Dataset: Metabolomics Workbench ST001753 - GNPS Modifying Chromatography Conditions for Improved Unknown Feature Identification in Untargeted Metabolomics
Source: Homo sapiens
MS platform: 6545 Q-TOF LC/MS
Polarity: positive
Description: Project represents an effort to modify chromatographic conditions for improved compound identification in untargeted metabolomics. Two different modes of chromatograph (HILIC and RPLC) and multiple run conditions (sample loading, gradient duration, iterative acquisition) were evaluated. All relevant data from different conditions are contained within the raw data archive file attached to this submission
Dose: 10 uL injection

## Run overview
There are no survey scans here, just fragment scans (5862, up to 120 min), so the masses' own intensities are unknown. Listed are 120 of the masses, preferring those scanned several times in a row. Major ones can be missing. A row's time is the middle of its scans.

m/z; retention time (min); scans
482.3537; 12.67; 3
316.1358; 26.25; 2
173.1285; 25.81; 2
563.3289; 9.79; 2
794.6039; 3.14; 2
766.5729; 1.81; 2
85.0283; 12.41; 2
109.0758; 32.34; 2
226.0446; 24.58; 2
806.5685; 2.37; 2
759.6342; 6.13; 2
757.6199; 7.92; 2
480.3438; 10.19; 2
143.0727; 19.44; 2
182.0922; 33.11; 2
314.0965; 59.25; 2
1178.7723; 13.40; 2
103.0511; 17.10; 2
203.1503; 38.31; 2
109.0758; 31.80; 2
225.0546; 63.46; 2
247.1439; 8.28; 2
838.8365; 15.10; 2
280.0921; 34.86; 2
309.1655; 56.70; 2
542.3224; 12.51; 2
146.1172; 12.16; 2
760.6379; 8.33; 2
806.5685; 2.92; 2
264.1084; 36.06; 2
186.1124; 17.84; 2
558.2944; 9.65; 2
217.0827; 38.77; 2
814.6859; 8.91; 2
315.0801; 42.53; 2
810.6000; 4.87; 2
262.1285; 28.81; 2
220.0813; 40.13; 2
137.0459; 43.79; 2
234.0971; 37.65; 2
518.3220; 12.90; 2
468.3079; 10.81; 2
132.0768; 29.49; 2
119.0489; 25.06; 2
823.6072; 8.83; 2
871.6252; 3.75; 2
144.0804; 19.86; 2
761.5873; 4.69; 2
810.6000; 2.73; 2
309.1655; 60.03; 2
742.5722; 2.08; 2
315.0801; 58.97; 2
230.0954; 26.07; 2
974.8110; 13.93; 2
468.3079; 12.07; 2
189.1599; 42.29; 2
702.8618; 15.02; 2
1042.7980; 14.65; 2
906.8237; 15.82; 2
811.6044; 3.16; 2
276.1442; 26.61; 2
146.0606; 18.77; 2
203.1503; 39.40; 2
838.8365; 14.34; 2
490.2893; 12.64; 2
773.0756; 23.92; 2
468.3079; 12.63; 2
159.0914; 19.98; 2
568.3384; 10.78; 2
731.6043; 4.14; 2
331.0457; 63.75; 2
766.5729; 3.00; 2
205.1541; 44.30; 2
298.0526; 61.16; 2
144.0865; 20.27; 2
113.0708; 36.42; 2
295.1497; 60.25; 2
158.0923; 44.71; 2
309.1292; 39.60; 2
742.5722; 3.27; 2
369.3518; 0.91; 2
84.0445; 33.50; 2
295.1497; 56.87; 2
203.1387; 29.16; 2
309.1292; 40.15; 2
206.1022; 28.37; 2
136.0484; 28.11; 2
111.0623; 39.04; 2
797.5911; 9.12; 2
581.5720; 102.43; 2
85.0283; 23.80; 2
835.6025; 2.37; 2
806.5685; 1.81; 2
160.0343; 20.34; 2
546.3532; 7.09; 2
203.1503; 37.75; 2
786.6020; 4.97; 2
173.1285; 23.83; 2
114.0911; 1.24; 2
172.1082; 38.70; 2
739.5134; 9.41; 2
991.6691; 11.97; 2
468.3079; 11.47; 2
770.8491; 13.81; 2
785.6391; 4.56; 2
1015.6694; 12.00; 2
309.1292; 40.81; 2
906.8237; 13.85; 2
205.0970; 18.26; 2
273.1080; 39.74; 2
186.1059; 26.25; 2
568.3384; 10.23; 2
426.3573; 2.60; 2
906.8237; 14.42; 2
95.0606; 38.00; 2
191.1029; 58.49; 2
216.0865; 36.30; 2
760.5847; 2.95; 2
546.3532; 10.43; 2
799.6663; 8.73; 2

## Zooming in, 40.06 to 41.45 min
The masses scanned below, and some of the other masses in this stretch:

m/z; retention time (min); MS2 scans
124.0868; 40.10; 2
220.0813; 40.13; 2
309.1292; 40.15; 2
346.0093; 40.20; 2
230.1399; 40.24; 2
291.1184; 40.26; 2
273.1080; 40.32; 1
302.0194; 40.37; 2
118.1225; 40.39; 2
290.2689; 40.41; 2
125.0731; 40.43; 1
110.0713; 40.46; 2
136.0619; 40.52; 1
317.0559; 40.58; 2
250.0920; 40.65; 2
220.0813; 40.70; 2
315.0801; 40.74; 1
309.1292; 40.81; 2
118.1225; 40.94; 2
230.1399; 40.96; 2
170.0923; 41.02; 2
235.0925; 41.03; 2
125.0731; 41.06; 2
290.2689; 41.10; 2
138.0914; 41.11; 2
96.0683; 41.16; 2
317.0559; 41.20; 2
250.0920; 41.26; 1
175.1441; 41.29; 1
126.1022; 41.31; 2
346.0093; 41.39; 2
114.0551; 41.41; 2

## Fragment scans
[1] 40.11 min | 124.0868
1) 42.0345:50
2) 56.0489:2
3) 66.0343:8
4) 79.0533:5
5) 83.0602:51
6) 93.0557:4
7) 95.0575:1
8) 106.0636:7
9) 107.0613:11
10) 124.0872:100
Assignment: Ion formula C6H10N3+; adduct and structure open.
Peak formulas, by exact mass: 42.0345 C2H4N+ loss of C4H6N2 | 66.0343 C4H4N+ loss of C2H6N2 | 83.0602 C4H7N2+ loss of C2H3N | 124.0872 C6H10N3+ (precursor)

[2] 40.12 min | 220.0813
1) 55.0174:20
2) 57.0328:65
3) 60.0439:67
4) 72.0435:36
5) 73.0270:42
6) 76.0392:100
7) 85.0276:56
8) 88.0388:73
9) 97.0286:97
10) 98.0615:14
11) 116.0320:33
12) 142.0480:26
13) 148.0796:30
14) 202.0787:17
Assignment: Ion formula C8H14NO6+; adduct and structure open.
Ranked candidates: CC1=NC2C(O)OC(CO)C(O)C2OO1 as [M+H]+, p=0.13 | NC(=O)C1OCOC2C(CO)OCOC12 as [M+H]+, p=0.04 | O=C(CO)NC1OC(CO)C(O)C(O)C1O as [M+H-H2O]+, p=0.04 | CC(=O)NC12OC1OC(CO)C(O)C2O as [M+H]+, p=0.04 | other, p=0.75
Peak formulas, by exact mass: 55.0174 C3H3O+ | 57.0328 C3H5O+ | 60.0439 C2H6NO+ | 72.0435 C3H6NO+ | 76.0392 C2H6NO2+ | 85.0276 C4H5O2+ | 88.0388 C3H6NO2+ | 97.0286 C5H5O2+

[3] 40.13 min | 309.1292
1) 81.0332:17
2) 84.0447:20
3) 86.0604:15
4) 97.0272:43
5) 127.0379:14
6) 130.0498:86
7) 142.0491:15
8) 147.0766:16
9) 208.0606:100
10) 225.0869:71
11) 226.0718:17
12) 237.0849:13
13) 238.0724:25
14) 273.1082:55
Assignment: C11H21N2O8+; most likely C11H20N2O8 as [M+H]+. No structure assigned. Class: Carboxylic acids and derivatives.
Ranked candidates for C11H20N2O8 [M+H]+: NC(=O)CCC(NCC(=O)C(O)C(O)C(O)CO)C(=O)O, p=0.45 | NC(=O)CCC(NC(C=O)C(O)C(O)C(O)CO)C(=O)O (in silico), p=0.03 | other, p=0.52
Peak formulas, by exact mass: 81.0332 C5H5O+ | 84.0447 C4H6NO+ | 86.0604 C4H8NO+ | 127.0379 C6H7O3+ | 130.0498 C5H8NO3+ | 142.0491 C6H8NO3+ | 147.0766 C5H11N2O3+ | 208.0606 C10H10NO4+ | 225.0869 C10H13N2O4+ | 273.1082 C11H17N2O6+ loss of 2 H2O

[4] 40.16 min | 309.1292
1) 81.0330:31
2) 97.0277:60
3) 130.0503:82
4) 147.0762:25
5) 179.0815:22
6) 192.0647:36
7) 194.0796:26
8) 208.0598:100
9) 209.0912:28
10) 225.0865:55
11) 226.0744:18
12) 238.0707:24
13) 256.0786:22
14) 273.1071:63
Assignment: C11H21N2O8+; most likely C11H20N2O8 as [M+H]+. No structure assigned. Class: Carboxylic acids and derivatives.
Ranked candidates for C11H20N2O8 [M+H]+: NC(=O)CCC(NCC(=O)C(O)C(O)C(O)CO)C(=O)O, p=0.45 | NC(=O)CCC(NC(C=O)C(O)C(O)C(O)CO)C(=O)O (in silico), p=0.03 | other, p=0.52
Peak formulas, by exact mass: 81.0330 C5H5O+ | 97.0277 C5H5O2+ | 130.0503 C5H8NO3+ | 147.0762 C5H11N2O3+ | 179.0815 C9H11N2O2+ | 192.0647 C10H10NO3+ | 208.0598 C10H10NO4+ | 209.0912 C10H13N2O3+ | 225.0865 C10H13N2O4+ | 238.0707 C11H12NO5+ | 273.1071 C11H17N2O6+ loss of 2 H2O

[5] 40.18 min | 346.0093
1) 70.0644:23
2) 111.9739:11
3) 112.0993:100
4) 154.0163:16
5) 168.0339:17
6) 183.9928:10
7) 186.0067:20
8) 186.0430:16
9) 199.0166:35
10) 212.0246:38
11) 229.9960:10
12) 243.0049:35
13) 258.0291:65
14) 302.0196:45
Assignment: Mass differences fit CO2 to 302.0196. By mass alone: 70.0644 C4H8N+. Often a marker: 70.0644 (proline immonium); isomers are possible.

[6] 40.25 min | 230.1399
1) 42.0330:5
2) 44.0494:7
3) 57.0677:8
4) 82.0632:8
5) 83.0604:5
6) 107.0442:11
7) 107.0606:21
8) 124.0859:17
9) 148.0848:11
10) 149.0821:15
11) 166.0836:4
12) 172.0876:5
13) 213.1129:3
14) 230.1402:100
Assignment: Ion formula probably C12H16N5+.
Peak formulas, by exact mass: 42.0330 C2H4N+ | 44.0494 C2H6N+ | 83.0604 C4H7N2+ | 107.0606 C6H7N2+ | 124.0859 C6H10N3+ | 149.0821 C7H9N4+ loss of C5H7N | 172.0876 C10H10N3+ loss of C2H6N2 | 213.1129 C12H13N4+ loss of NH3 | 230.1402 C12H16N5+ (precursor)

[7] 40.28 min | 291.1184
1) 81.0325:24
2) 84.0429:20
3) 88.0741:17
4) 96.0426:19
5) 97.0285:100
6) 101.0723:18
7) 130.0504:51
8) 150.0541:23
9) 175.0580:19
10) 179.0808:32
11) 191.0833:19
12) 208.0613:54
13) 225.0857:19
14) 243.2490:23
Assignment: Ion formula probably C11H19N2O7+.
Peak formulas, by exact mass: 81.0325 C5H5O+ | 97.0285 C5H5O2+ | 130.0504 C5H8NO3+ | 150.0541 C8H8NO2+ | 179.0808 C9H11N2O2+ | 225.0857 C10H13N2O4+

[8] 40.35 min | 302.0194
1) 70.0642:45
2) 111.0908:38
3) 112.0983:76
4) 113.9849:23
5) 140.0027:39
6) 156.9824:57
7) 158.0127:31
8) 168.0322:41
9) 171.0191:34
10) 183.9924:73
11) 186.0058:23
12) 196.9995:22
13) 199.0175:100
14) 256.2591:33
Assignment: Not annotated.

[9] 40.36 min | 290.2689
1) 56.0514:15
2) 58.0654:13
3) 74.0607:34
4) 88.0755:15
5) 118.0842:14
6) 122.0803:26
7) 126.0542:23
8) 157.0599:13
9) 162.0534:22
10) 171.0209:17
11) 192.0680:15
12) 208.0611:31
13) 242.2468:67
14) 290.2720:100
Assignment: By mass alone: 122.0803 C4H12NO3+, 88.0755 C4H10NO+, 74.0607 C3H8NO+, 58.0654 C3H8N+.

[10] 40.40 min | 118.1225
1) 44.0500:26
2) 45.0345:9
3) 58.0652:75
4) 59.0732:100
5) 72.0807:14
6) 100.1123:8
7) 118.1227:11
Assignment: Ion formula C6H16NO+; adduct and structure open. Class: Organonitrogen compounds.
Peak formulas, by exact mass: 44.0500 C2H6N+ loss of C4H10O | 58.0652 C3H8N+ loss of C3H8O | 72.0807 C4H10N+ loss of C2H6O | 100.1123 C6H14N+ loss of H2O | 118.1227 C6H16NO+ (precursor)

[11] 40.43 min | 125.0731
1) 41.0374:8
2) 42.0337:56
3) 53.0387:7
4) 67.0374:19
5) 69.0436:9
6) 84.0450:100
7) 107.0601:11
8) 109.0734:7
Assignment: Ion formula C6H9N2O+; adduct and structure open.
Peak formulas, by exact mass: 42.0337 C2H4N+ loss of C4H5NO | 53.0387 C4H5+ loss of C2H4N2O | 84.0450 C4H6NO+ loss of C2H3N | 107.0601 C6H7N2+ loss of H2O

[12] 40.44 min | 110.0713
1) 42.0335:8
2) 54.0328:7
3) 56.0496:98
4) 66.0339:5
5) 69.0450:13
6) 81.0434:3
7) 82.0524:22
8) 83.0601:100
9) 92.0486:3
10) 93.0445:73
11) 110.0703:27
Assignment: C5H8N3+; most likely C5H7N3 as [M+H]+. No structure assigned.
Ranked candidates for C5H7N3 [M+H]+: 2-(1H-imidazol-5-yl)ethenamine, NC=Cc1cnc[nH]1, p=0.07 | 3,4-diaminopyridine, N=c1cc[nH]cc1N, p=0.04 | other, p=0.89
Peak formulas, by exact mass: 42.0335 C2H4N+ loss of C3H4N2 | 54.0328 C3H4N+ loss of C2H4N2 | 56.0496 C3H6N+ loss of C2H2N2 | 66.0339 C4H4N+ loss of CH4N2 | 69.0450 C3H5N2+ loss of C2H3N | 83.0601 C4H7N2+ loss of HCN | 93.0445 C5H5N2+ loss of NH3 | 110.0703 C5H8N3+ (precursor)

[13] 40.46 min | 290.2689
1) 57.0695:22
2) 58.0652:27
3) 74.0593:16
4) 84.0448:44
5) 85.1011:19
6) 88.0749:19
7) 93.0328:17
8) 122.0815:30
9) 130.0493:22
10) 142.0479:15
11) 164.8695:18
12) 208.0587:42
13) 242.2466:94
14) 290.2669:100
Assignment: Ion formula C16H36NO3+; adduct and structure open.
Ranked candidates for C16H32O3 [M+NH4]+: 16-hydroxypalmitic acid, O=C(O)CCCCCCCCCCCCCCCO, p=0.26 | hydroxyhexadecanoate, CCCCCCCCCCCCCCC(O)C(=O)O, p=0.08 | other, p=0.66
Peak formulas, by exact mass: 57.0695 C4H9+ | 58.0652 C3H8N+ | 74.0593 C3H8NO+ | 84.0448 C4H6NO+ | 85.1011 C6H13+ | 88.0749 C4H10NO+ | 122.0815 C4H12NO3+ | 242.2466 C15H32NO+ loss of CH4O2 | 290.2669 C16H36NO3+ (precursor)

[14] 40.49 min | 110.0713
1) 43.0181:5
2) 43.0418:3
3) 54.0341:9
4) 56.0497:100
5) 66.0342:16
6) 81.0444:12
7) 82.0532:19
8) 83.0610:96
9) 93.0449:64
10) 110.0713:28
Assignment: Ion formula C5H8N3+; adduct and structure open.
Peak formulas, by exact mass: 54.0341 C3H4N+ loss of C2H4N2 | 56.0497 C3H6N+ loss of C2H2N2 | 66.0342 C4H4N+ loss of CH4N2 | 81.0444 C4H5N2+ loss of CH3N | 83.0610 C4H7N2+ loss of HCN | 93.0449 C5H5N2+ loss of NH3 | 110.0713 C5H8N3+ (precursor)

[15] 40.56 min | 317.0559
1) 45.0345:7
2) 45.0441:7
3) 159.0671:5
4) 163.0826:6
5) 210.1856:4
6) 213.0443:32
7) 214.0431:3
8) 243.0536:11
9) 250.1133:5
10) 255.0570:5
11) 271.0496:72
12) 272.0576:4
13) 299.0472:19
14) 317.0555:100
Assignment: Mass differences fit CH2O2 to 271.0496. Formula candidates: C10H13N4O6S+ 0.09.

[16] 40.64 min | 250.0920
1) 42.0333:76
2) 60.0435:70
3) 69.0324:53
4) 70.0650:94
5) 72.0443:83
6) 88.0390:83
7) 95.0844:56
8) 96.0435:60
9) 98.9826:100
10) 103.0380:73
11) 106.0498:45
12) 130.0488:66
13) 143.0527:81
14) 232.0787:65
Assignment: Ion formula probably C9H16NO7+.
Ranked candidates for C9H15NO7 [M+H]+: CC(=O)C(=O)OC(C(N)C=O)C(O)C(O)CO, p=0.21 | other, p=0.79
Peak formulas, by exact mass: 42.0333 C2H4N+ | 60.0435 C2H6NO+ | 70.0650 C4H8N+ | 72.0443 C3H6NO+ | 88.0390 C3H6NO2+ | 96.0435 C5H6NO+ | 103.0380 C4H7O3+ | 106.0498 C3H8NO3+ | 130.0488 C5H8NO3+

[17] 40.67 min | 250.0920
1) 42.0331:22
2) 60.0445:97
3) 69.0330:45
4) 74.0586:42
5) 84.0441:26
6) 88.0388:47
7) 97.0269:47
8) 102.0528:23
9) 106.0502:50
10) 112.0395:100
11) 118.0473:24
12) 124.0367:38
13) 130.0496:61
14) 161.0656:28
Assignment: Ion formula C9H16NO7+; adduct and structure open.
Peak formulas, by exact mass: 42.0331 C2H4N+ | 60.0445 C2H6NO+ | 69.0330 C4H5O+ | 84.0441 C4H6NO+ | 88.0388 C3H6NO2+ | 106.0502 C3H8NO3+ | 112.0395 C5H6NO2+ | 130.0496 C5H8NO3+

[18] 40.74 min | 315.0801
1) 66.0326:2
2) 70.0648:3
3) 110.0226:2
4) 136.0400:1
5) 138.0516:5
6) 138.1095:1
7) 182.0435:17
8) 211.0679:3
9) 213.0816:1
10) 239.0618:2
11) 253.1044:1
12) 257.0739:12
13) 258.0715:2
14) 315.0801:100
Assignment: Ion formula C10H16N2NaO8+; adduct and structure open. Class: Carboxylic acids and derivatives. Another ion of the same compound would help confirm this.
Peak formulas, by exact mass: 70.0648 C4H8N+ | 110.0226 C5H4NO2+ | 136.0400 C7H6NO2+ | 138.0516 C5H9NNaO2+ | 211.0679 C7H12N2NaO4+ | 257.0739 C8H14N2NaO6+ loss of C2H2O2 | 315.0801 C10H16N2NaO8+ (precursor)

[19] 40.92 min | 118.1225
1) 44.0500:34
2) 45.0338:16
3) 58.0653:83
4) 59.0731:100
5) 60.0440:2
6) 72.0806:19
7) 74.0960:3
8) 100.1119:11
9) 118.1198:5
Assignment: [M+H]+ of C6H15NO, probably N,N-Diethylethanolamine, CCN(CC)CCO. Class: Organonitrogen compounds.
Ranked candidates for C6H15NO [M+H]+: N,N-Diethylethanolamine, CCN(CC)CCO, p=0.80 | other, p=0.20
Peak formulas, by exact mass: 44.0500 C2H6N+ loss of C4H10O | 45.0338 C2H5O+ loss of C4H11N | 58.0653 C3H8N+ loss of C3H8O | 72.0806 C4H10N+ loss of C2H6O | 100.1119 C6H14N+ loss of H2O

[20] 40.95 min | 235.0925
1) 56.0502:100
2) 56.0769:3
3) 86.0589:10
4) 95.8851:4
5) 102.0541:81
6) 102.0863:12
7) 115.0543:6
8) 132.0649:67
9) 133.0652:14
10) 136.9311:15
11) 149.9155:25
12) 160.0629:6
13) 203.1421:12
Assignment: Ion formula probably C8H15N2O6+. The call may need more than this one scan.
Ranked candidates for C8H14N2O6 [M+H]+: Ethylenediaminetriacetic acid, O=C(O)CNCCN(CC(=O)O)CC(=O)O, p=0.50 | other, p=0.50
Peak formulas, by exact mass: 56.0502 C3H6N+ | 86.0589 C4H8NO+ | 102.0541 C4H8NO2+ | 132.0649 C5H10NO3+

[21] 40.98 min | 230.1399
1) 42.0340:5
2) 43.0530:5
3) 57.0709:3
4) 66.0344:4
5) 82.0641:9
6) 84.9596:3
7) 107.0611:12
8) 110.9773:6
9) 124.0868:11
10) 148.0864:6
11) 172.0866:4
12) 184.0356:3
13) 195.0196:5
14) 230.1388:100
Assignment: Ion formula probably C12H16N5+.
Peak formulas, by exact mass: 42.0340 C2H4N+ | 66.0344 C4H4N+ | 82.0641 C5H8N+ | 107.0611 C6H7N2+ | 124.0868 C6H10N3+ | 148.0864 C8H10N3+ loss of C4H6N2 | 172.0866 C10H10N3+ loss of C2H6N2 | 230.1388 C12H16N5+ (precursor)

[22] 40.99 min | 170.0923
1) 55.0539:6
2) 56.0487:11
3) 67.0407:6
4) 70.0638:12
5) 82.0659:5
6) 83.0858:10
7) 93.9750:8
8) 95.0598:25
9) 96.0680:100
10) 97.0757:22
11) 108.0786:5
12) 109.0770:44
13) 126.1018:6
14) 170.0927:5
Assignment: [M+H]+ of C7H11N3O2, probably 3-methylhistidine, Cn1cncc1CC(N)C(=O)O. Class: Carboxylic acids and derivatives.
Ranked candidates for C7H11N3O2 [M+H]+: 3-methylhistidine, Cn1cncc1CC(N)C(=O)O, p=0.71 | 1-Methyl-L-histidine, Cn1cnc(CC(N)C(=O)O)c1, p=0.05 | other, p=0.24
Peak formulas, by exact mass: 55.0539 C4H7+ | 56.0487 C3H6N+ | 82.0659 C5H8N+ loss of C2H4N2O2 | 83.0858 C6H11+ loss of CHN3O2 | 95.0598 C5H7N2+ loss of C2H5NO2 | 97.0757 C5H9N2+ loss of C2H3NO2 | 126.1018 C6H12N3+ loss of CO2 | 170.0927 C7H12N3O2+ (precursor)

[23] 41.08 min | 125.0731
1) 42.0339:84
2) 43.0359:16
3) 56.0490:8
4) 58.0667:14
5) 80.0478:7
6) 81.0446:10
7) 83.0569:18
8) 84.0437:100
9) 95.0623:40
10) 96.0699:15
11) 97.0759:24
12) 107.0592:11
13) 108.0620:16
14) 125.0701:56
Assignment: Mass differences fit CH2O to 95.0623.

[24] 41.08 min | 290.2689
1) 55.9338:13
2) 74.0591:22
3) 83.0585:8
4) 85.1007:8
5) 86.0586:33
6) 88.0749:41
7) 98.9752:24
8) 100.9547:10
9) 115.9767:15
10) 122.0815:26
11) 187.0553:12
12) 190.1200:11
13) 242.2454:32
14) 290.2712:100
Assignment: By mass alone: 122.0815 C4H12NO3+, 88.0749 C4H10NO+, 85.1007 C6H13+.

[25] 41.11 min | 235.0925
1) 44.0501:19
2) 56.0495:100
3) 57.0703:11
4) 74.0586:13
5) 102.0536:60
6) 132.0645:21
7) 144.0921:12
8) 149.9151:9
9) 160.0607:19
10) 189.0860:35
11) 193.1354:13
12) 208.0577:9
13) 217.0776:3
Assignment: [M+H]+ of C8H14N2O6; best candidate, uncertain: Ethylenediaminetriacetic acid, O=C(O)CNCCN(CC(=O)O)CC(=O)O. Class: Carboxylic acids and derivatives. A better scan would help confirm this.
Ranked candidates for C8H14N2O6 [M+H]+: Ethylenediaminetriacetic acid, O=C(O)CNCCN(CC(=O)O)CC(=O)O, p=0.66 | other, p=0.34
Peak formulas, by exact mass: 44.0501 C2H6N+ | 56.0495 C3H6N+ | 57.0703 C4H9+ | 132.0645 C5H10NO3+ | 160.0607 C6H10NO4+ loss of C2H5NO2 | 189.0860 C7H13N2O4+ loss of CH2O2

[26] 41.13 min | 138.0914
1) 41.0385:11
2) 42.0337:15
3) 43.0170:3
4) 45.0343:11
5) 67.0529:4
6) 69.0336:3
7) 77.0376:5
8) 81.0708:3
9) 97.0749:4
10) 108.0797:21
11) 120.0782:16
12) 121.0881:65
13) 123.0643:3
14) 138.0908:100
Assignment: Ion formula probably C8H12NO+. The call may need more than this one scan.
Ranked candidates: 1-hydroxy-3,4,5-trimethylpyridin-1-ium, Cc1c[n+](O)cc(C)c1C as [M]+, p=0.09 | 2,4,6-Trimethylpyridine 1-oxide, Cc1cc(C)[n+]([O-])c(C)c1 as [M+H]+, p=0.07 | 1-hydroxy-2,4,5-trimethylpyridin-1-ium, Cc1cc(C)[n+](O)cc1C as [M]+, p=0.05 | 1-hydroxy-2,3,6-trimethylpyridin-1-ium, Cc1ccc(C)[n+](O)c1C as [M]+, p=0.05 | other, p=0.74
Peak formulas, by exact mass: 41.0385 C3H5+ loss of C5H7NO | 42.0337 C2H4N+ loss of C6H8O | 43.0170 C2H3O+ loss of C6H9N | 45.0343 C2H5O+ loss of C6H7N | 69.0336 C4H5O+ loss of C4H7N | 77.0376 C6H5+ loss of C2H7NO | 108.0797 C7H10N+ loss of CH2O | 121.0881 C8H11N+• | 138.0908 C8H12NO+ (precursor)

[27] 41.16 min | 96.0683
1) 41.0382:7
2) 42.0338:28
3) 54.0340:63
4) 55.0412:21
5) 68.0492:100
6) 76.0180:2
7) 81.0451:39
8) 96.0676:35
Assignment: By mass alone: 81.0451 C4H5N2+, 68.0492 C4H6N+, 54.0340 C3H4N+, 42.0338 C2H4N+, 41.0382 C3H5+.

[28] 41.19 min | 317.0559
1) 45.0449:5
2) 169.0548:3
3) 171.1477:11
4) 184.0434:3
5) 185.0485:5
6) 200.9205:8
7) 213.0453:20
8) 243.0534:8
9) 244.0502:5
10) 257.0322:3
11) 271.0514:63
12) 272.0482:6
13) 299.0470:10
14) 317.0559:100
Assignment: Formula candidates: C15H10FN2O5+ 0.68; C13H14N2NaO4S+ 0.10. If right, neutral C15H9FN2O5, [M+H]+. Under C15H10FN2O5+: fragments: 299.0470 C15H8FN2O4+, 271.0514 C14H8FN2O3+, 213.0453 C12H6FN2O+.

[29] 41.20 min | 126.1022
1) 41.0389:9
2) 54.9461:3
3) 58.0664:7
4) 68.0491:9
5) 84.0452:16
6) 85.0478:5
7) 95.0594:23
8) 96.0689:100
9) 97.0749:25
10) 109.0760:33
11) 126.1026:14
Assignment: Ion formula C6H12N3+; adduct and structure open. Possibly formed in the source.
Peak formulas, by exact mass: 41.0389 C3H5+ loss of C3H7N3 | 68.0491 C4H6N+ loss of C2H6N2 | 95.0594 C5H7N2+ loss of CH5N | 109.0760 C6H9N2+ loss of NH3 | 126.1026 C6H12N3+ (precursor)

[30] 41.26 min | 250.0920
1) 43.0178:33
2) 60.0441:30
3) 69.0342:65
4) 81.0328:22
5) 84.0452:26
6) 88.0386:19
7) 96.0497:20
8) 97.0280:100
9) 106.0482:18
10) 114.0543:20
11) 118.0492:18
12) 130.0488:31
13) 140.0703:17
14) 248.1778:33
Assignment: Ion formula C9H16NO7+; adduct and structure open.
Ranked candidates: CC(=O)NC1C(C(=O)O)OC(CO)C(O)C1O as [M+H]+, p=0.10 | CC(=O)NC1C(O)C(O)C(CO)OC1(O)C=O as [M+H]+, p=0.04 | O-(alpha-mannosyl)-serine, NC(COC1OC(CO)C(O)C(O)C1O)C(=O)O as [M+H-H2O]+, p=0.04 | other, p=0.82
Peak formulas, by exact mass: 43.0178 C2H3O+ | 60.0441 C2H6NO+ | 69.0342 C4H5O+ | 81.0328 C5H5O+ | 84.0452 C4H6NO+ | 88.0386 C3H6NO2+ | 97.0280 C5H5O2+ | 114.0543 C5H8NO2+ | 118.0492 C4H8NO3+ | 130.0488 C5H8NO3+ | 140.0703 C7H10NO2+

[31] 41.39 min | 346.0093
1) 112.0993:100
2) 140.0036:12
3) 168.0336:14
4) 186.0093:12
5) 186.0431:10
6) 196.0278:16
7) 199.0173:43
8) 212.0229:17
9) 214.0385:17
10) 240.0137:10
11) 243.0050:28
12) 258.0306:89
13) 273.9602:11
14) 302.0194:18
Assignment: Mass differences fit CO2 to 302.0194.

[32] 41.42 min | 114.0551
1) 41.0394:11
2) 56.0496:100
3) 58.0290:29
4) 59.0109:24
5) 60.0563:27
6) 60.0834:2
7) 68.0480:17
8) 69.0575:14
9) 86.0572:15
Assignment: C5H8NO2+; most likely C5H7NO2 as [M+H]+. No structure assigned.
Ranked candidates for C5H7NO2 [M+H]+: N-Methylsuccinimide, CN1C(=O)CCC1=O, p=0.17 | 2-ethylidene-1,3-oxazolidin-4-one, CC=C1NC(=O)CO1, p=0.03 | other, p=0.80
Peak formulas, by exact mass: 41.0394 C3H5+ loss of C2H3NO2 | 56.0496 C3H6N+ loss of C2H2O2 | 58.0290 C2H4NO+ loss of C3H4O

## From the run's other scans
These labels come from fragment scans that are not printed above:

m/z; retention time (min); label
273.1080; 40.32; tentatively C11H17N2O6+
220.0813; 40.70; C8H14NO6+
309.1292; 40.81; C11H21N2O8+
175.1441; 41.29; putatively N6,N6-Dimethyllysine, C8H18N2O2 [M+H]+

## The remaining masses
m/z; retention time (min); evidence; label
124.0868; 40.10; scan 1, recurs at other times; C6H10N3+ (perhaps background, or a peak's tail)
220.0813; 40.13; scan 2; C8H14NO6+
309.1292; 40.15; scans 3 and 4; probably C11H20N2O8 [M+H]+
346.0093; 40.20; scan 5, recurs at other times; not assigned (perhaps background, or a peak's tail)
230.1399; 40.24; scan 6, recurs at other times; tentatively C12H16N5+ (perhaps background, or a peak's tail)
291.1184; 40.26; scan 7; tentatively C11H19N2O7+
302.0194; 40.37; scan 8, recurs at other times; not assigned (perhaps background, or a peak's tail)
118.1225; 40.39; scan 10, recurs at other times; C6H16NO+ (perhaps background, or a peak's tail)
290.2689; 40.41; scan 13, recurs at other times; C16H36NO3+ (perhaps background, or a peak's tail)
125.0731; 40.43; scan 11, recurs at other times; C6H9N2O+ (perhaps background, or a peak's tail)
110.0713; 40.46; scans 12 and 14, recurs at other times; probably C5H7N3 [M+H]+ (perhaps background, or a peak's tail)
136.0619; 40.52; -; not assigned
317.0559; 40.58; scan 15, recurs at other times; not assigned (perhaps background, or a peak's tail)
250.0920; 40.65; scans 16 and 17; tentatively C9H16NO7+
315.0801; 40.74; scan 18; probably C10H16N2NaO8+
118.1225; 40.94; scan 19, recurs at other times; likely N,N-Diethylethanolamine, C6H15NO [M+H]+, usually a lab contaminant (perhaps background, or a peak's tail)
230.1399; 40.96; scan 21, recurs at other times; tentatively C12H16N5+ (perhaps background, or a peak's tail)
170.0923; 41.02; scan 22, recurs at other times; likely 3-methylhistidine, C7H11N3O2 [M+H]+ (perhaps background, or a peak's tail)
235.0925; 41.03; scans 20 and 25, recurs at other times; tentatively Ethylenediaminetriacetic acid, C8H14N2O6 [M+H]+ (perhaps background, or a peak's tail)
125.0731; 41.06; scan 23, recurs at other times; not assigned (perhaps background, or a peak's tail)
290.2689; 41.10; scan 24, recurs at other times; not assigned (perhaps background, or a peak's tail)
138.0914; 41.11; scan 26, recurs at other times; tentatively C8H12NO+ (perhaps background, or a peak's tail)
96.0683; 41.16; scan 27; not assigned
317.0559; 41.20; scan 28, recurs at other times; not assigned (perhaps background, or a peak's tail)
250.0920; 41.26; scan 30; C9H16NO7+
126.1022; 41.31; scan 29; probably C6H12N3+
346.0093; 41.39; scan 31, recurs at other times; not assigned (perhaps background, or a peak's tail)
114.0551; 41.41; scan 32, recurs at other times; probably C5H7NO2 [M+H]+ (perhaps background, or a peak's tail)